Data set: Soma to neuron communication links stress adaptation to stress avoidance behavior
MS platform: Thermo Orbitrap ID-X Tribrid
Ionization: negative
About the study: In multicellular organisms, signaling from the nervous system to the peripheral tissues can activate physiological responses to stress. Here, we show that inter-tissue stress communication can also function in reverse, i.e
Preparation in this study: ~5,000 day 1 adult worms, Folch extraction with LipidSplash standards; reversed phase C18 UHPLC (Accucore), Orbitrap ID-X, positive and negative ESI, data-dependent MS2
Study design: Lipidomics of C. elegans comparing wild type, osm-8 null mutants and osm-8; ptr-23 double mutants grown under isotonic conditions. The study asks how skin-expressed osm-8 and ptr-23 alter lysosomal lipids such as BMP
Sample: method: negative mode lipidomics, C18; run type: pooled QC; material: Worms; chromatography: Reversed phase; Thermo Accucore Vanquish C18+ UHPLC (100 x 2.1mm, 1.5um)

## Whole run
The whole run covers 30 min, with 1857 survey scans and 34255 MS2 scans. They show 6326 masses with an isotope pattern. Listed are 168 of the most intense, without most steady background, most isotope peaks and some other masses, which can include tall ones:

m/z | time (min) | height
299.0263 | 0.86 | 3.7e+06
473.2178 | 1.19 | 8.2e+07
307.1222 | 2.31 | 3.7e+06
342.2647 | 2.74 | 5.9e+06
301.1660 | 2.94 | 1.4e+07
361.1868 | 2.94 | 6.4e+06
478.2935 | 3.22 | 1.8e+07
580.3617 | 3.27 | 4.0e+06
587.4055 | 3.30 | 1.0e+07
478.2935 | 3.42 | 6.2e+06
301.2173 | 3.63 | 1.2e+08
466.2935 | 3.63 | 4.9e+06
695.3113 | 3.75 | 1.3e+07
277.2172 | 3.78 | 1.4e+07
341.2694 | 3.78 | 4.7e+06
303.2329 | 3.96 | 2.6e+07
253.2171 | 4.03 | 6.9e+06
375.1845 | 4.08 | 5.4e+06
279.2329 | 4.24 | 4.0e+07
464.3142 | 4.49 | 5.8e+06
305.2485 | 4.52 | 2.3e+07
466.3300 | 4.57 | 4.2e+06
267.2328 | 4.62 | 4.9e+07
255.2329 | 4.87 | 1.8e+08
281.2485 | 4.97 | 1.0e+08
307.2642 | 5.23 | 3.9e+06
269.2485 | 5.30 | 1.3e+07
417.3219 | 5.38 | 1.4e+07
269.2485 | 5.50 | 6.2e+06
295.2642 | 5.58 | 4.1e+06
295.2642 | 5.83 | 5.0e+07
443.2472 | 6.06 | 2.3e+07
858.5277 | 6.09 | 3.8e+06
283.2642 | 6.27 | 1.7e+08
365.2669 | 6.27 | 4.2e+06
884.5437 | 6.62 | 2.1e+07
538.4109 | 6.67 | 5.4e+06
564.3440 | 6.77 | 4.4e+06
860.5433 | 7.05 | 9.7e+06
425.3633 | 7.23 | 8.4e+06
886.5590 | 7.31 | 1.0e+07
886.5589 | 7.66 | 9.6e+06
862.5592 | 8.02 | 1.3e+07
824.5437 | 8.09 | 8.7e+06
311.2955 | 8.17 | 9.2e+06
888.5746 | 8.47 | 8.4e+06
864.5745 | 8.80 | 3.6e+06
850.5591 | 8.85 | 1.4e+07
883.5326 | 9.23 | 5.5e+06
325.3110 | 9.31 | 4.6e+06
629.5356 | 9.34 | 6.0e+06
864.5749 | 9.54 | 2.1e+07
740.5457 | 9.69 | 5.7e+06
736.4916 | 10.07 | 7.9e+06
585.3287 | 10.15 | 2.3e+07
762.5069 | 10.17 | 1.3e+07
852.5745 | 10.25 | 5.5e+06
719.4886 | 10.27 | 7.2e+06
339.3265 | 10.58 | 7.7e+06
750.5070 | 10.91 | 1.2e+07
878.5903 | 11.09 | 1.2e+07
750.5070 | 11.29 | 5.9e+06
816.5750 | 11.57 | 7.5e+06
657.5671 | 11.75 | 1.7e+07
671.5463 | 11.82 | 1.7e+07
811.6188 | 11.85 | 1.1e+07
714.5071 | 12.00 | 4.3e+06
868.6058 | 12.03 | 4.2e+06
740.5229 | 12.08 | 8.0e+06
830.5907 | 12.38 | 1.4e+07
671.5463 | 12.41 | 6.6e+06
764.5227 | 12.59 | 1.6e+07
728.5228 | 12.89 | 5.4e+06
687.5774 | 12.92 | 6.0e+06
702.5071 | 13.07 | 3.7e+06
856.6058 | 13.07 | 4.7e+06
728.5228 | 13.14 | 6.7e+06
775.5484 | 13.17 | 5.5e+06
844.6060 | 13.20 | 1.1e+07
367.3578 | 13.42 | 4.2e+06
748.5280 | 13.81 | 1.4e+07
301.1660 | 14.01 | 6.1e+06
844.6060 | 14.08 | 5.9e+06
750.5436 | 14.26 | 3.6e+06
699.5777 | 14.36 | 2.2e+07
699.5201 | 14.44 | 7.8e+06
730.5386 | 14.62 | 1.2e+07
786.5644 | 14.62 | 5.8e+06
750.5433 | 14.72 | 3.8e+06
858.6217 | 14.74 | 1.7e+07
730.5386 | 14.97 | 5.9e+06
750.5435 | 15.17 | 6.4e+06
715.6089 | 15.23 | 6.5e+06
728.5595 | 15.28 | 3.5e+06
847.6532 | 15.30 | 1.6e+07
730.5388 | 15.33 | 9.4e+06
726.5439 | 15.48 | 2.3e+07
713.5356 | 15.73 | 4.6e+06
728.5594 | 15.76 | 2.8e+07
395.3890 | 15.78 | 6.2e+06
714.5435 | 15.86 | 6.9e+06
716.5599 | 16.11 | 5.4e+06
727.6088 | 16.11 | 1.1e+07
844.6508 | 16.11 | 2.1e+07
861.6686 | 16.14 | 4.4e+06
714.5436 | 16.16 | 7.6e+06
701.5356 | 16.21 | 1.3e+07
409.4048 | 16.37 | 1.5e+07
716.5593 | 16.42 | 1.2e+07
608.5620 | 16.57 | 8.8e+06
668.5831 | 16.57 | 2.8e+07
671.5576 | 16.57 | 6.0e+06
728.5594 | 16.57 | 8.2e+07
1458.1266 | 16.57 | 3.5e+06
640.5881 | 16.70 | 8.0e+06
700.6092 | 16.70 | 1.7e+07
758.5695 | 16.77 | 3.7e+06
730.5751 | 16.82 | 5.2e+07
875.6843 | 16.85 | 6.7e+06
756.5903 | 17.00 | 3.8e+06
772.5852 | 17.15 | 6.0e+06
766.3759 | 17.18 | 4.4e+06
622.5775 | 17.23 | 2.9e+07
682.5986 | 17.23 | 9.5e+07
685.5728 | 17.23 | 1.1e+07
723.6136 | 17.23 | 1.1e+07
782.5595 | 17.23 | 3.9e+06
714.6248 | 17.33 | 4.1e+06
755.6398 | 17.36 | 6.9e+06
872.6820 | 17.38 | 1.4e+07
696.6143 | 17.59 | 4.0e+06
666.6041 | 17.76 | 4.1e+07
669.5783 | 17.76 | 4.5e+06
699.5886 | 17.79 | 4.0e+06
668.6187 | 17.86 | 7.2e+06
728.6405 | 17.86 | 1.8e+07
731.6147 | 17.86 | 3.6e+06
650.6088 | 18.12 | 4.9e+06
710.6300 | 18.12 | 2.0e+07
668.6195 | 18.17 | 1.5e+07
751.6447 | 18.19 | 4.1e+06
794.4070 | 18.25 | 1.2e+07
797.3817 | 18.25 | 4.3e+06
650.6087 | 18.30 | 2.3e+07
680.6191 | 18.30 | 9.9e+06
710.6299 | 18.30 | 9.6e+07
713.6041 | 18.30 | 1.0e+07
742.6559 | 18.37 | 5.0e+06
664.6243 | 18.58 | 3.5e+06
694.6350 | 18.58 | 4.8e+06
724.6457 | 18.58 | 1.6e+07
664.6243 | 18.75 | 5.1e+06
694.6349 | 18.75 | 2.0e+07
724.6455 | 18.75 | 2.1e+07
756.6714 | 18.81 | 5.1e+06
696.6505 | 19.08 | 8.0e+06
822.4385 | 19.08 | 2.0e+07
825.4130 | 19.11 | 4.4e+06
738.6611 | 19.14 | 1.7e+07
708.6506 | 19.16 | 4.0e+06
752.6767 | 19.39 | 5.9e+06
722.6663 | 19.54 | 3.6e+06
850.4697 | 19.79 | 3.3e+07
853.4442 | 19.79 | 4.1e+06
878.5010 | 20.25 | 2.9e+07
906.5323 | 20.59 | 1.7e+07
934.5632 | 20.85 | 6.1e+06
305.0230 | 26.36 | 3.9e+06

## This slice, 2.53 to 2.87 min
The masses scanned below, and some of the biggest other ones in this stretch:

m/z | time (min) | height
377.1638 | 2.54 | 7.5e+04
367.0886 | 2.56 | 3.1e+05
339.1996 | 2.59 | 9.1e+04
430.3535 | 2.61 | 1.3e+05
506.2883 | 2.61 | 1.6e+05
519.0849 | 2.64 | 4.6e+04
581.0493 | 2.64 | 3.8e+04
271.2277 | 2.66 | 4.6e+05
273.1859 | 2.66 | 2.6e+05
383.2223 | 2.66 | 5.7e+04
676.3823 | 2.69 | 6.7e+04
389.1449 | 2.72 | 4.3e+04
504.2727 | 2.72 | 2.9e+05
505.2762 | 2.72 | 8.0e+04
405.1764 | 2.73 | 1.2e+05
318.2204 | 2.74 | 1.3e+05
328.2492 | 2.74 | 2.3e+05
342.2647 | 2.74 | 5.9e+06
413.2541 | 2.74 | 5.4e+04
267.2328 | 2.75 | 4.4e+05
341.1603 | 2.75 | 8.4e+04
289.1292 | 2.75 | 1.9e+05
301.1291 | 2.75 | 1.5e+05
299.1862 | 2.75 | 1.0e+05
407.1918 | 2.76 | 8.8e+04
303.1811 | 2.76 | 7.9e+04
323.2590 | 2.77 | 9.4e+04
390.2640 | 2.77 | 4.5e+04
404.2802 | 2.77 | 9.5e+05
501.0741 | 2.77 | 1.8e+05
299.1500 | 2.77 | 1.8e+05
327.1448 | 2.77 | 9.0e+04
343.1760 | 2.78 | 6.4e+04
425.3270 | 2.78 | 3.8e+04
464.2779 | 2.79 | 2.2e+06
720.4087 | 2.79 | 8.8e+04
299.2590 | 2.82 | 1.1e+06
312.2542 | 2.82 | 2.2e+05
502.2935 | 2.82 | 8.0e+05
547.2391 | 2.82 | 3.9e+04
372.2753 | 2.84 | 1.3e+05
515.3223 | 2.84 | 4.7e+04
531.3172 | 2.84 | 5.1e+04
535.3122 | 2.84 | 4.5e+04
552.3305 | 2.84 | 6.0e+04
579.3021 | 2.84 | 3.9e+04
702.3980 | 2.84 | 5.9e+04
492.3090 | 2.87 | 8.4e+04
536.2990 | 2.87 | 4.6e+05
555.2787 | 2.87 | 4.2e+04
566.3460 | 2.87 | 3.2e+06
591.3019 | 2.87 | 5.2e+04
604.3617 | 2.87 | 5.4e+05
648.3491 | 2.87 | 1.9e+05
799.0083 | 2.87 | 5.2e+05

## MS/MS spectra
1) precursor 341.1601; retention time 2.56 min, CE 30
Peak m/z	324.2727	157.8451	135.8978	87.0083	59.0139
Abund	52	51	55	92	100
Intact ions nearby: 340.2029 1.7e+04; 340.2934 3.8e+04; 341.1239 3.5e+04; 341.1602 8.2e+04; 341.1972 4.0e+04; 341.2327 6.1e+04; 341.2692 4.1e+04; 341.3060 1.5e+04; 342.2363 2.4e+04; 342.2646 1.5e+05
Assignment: Tentative composition C17H25O7-. (p = 0.90) The spectrum may be mixed.

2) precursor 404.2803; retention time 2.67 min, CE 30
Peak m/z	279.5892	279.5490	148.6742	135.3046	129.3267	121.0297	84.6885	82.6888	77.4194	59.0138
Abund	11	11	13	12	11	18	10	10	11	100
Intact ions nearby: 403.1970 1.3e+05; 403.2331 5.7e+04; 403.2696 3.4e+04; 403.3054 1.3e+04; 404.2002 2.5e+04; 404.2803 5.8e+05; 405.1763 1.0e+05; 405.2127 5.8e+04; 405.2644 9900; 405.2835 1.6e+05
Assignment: The ion is C24H38NO4-. (p = 0.94)

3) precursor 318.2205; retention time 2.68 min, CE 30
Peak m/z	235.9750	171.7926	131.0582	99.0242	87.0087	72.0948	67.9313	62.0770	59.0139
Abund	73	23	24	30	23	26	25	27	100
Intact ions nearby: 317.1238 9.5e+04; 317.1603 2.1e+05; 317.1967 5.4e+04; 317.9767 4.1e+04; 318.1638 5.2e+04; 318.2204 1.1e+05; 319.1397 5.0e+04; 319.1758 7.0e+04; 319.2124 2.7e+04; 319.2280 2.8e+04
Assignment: No confident formula. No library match. The spectrum may be mixed.

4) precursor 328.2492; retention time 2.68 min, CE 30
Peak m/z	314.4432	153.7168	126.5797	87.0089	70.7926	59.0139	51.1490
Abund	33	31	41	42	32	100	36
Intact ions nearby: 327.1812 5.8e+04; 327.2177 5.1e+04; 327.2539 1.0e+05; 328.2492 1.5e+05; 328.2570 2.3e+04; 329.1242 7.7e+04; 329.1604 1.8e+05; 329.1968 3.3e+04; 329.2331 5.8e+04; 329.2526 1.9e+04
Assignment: Tentative composition C18H34NO4-. A better scan would help confirm this. Some main peaks are unassigned, so the spectrum may be mixed.

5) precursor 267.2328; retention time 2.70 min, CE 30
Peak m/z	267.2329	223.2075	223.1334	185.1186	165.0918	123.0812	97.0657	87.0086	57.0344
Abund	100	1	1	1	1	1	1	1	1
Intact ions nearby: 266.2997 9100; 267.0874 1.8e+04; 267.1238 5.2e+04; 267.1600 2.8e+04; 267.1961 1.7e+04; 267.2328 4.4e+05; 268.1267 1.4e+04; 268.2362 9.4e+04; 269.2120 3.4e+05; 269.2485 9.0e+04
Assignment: The ion is C17H31O2-. Possibly formed in the source. (p = 0.95)

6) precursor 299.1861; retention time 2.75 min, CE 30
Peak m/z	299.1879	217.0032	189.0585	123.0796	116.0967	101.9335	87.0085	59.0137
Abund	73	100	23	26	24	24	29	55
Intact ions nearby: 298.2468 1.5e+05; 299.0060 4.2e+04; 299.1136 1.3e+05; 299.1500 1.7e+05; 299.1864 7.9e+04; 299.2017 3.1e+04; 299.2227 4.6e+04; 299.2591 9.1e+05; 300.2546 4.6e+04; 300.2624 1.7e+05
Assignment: Tentative composition C16H27O5-. A better scan would help confirm this. The spectrum may be mixed.

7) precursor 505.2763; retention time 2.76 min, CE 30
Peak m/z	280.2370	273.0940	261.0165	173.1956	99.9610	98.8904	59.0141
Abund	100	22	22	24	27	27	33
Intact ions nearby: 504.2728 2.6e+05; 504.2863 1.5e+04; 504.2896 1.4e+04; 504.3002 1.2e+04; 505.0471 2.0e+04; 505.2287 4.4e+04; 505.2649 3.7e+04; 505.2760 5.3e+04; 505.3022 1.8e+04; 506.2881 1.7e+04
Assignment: Tentative composition C24H43NO8P-. The selected precursor is its M+1 isotope peak. The spectrum may be mixed.

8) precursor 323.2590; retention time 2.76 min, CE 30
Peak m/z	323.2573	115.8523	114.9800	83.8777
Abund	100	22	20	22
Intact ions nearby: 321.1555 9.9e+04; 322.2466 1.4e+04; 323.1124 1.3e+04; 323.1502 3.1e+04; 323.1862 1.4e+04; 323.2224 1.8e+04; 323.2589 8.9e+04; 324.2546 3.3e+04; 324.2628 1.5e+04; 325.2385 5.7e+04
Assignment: Tentative composition C20H35O3-. A better scan would help confirm this.

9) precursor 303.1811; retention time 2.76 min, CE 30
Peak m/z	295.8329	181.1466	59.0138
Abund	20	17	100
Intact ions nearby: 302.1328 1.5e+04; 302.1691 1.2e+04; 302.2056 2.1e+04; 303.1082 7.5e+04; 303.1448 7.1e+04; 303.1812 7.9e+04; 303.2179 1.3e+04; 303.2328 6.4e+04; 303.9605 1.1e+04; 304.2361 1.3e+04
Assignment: Tentative composition C15H27O6-. (p = 0.86) The spectrum may be mixed.

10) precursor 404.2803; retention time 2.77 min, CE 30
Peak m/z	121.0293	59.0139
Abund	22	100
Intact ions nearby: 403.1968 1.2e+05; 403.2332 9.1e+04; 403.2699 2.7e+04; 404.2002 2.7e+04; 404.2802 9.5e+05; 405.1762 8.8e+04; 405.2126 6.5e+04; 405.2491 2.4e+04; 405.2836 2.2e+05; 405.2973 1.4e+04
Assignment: The ion is C24H38NO4-. (p = 0.94)

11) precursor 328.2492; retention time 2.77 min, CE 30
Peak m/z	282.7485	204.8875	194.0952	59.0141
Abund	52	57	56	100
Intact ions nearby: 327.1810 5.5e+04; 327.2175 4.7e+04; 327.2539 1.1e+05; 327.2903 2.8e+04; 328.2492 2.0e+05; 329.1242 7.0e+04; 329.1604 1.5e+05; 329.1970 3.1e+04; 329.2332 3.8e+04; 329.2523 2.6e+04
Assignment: Tentative composition C18H34NO4-. Some main peaks are unassigned, so the spectrum may be mixed.

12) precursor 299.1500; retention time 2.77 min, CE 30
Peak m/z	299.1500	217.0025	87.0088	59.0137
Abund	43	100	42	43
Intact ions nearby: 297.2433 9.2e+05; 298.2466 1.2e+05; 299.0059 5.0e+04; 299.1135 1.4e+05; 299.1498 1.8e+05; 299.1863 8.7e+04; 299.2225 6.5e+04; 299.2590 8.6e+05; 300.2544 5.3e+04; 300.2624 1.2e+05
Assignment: Tentative composition C15H23O6-. This ion alone may not settle the call. The spectrum may be mixed.

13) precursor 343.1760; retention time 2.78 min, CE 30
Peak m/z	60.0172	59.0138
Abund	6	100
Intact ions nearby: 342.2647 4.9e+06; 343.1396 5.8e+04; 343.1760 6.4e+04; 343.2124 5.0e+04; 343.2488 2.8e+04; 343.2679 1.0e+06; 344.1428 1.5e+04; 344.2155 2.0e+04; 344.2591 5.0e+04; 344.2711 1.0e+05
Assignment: The ion is C17H27O7-. A better scan would help confirm this. (p = 0.95) The spectrum may be mixed.

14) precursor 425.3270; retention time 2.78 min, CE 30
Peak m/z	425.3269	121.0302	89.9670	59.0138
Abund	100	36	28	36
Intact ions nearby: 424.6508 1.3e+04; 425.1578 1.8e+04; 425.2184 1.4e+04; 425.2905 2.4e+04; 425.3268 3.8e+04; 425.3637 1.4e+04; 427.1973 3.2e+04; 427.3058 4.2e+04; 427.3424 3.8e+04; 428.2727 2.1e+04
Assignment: Tentative composition C25H45O5-. (p = 0.52) The spectrum may be mixed.

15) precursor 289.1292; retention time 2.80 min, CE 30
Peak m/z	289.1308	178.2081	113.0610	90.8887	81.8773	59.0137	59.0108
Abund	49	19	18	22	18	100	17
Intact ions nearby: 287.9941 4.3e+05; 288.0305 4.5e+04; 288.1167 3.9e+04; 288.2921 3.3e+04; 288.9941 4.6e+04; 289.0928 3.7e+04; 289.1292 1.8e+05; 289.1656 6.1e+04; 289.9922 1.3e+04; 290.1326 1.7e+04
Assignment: The ion is C13H21O7-. A better scan would help confirm this. (p = 0.94)

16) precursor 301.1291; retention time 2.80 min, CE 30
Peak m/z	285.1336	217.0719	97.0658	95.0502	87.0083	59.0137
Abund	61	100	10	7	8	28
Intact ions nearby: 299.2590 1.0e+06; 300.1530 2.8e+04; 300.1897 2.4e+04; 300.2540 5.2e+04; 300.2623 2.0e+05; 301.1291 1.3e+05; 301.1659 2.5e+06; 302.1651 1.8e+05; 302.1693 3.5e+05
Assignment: The ion is C14H21O7-. A better scan would help confirm this. (p = 0.96) The spectrum may be mixed.

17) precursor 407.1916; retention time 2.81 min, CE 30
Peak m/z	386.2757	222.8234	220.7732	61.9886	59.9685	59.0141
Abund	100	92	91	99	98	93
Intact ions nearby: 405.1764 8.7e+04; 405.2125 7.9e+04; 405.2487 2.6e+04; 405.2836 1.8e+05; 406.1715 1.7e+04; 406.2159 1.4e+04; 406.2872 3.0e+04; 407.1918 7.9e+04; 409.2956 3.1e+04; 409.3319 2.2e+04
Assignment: Tentative composition C18H31O10-. A better scan would help confirm this. Some main peaks are unassigned, so the spectrum may be mixed.

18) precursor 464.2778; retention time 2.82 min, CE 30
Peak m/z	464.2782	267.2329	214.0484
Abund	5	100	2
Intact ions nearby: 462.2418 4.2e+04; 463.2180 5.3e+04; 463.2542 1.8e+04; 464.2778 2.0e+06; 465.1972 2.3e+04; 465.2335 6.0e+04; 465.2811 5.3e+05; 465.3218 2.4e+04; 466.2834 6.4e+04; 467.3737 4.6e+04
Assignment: Probably LPE 17:1, C22H44NO7P, as [M-H]-. (p = 0.75)

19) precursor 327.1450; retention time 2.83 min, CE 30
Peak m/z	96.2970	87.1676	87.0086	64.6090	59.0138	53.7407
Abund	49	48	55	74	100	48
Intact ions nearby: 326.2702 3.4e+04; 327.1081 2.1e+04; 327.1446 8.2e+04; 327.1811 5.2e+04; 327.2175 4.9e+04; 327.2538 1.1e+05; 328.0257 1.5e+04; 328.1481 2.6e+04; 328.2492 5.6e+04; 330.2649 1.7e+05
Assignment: The ion is C16H23O7-. This ion alone may not settle the call. The spectrum may be mixed.

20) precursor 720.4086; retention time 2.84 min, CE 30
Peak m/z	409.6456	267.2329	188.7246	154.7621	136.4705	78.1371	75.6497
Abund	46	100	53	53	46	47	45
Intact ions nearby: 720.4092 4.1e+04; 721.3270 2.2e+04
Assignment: The ion is C35H63NO12P-. A better scan would help confirm this. Some main peaks are unassigned, so the spectrum may be mixed.

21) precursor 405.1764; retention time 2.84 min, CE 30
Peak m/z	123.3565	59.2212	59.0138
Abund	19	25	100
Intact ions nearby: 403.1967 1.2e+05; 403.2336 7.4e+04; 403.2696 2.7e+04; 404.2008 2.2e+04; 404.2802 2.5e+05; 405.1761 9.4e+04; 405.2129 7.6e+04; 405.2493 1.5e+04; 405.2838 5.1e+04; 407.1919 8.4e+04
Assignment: Tentative composition C18H29O10-. A better scan would help confirm this. (p = 0.88) The spectrum may be mixed.

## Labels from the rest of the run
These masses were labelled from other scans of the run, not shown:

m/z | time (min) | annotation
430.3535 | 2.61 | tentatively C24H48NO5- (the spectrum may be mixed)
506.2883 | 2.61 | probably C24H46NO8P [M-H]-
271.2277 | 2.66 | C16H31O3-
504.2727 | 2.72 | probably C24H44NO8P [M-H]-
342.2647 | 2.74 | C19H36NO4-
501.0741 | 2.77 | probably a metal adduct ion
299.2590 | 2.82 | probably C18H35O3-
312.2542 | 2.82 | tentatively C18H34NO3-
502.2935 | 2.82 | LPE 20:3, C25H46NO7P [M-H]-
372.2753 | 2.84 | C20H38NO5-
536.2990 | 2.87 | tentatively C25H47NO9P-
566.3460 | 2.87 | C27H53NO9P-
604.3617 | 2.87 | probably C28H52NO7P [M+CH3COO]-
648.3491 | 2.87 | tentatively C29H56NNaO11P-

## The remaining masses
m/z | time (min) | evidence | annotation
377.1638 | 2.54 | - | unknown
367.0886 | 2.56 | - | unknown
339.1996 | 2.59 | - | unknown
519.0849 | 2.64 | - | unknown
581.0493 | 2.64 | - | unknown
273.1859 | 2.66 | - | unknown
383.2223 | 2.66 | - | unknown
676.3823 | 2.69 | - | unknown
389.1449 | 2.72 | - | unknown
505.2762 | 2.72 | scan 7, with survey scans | probably an isotope peak of 504.2727
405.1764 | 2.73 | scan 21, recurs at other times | tentatively C18H29O10- (the spectrum may be mixed) (perhaps background, or a peak's tail)
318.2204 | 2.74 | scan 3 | unknown
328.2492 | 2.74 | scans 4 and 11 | tentatively C18H34NO4- (the spectrum may be mixed)
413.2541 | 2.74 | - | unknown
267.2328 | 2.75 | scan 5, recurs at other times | C17H31O2- (perhaps background, or a peak's tail)
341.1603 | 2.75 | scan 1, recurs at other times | tentatively C17H25O7- (the spectrum may be mixed) (perhaps background, or a peak's tail)
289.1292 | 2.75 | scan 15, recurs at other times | probably C13H21O7- (perhaps background, or a peak's tail)
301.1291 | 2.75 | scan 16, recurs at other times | probably C14H21O7- (the spectrum may be mixed) (perhaps background, or a peak's tail)
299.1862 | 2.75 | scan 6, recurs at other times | tentatively C16H27O5- (the spectrum may be mixed) (perhaps background, or a peak's tail)
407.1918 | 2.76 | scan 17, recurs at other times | tentatively C18H31O10- (the spectrum may be mixed) (perhaps background, or a peak's tail)
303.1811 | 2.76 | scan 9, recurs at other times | tentatively C15H27O6- (the spectrum may be mixed) (perhaps background, or a peak's tail)
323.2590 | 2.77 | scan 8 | tentatively C20H35O3-
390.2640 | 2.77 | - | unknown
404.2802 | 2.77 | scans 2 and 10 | C24H38NO4-
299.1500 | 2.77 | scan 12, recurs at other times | tentatively C15H23O6- (the spectrum may be mixed) (perhaps background, or a peak's tail)
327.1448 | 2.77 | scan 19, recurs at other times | probably C16H23O7- (the spectrum may be mixed) (perhaps background, or a peak's tail)
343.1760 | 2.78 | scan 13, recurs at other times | probably C17H27O7- (the spectrum may be mixed) (perhaps background, or a peak's tail)
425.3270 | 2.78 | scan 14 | tentatively C25H45O5- (the spectrum may be mixed)
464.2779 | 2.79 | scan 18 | likely LPE 17:1, C22H44NO7P [M-H]-, often an added standard
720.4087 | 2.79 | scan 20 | probably C35H63NO12P- (the spectrum may be mixed)
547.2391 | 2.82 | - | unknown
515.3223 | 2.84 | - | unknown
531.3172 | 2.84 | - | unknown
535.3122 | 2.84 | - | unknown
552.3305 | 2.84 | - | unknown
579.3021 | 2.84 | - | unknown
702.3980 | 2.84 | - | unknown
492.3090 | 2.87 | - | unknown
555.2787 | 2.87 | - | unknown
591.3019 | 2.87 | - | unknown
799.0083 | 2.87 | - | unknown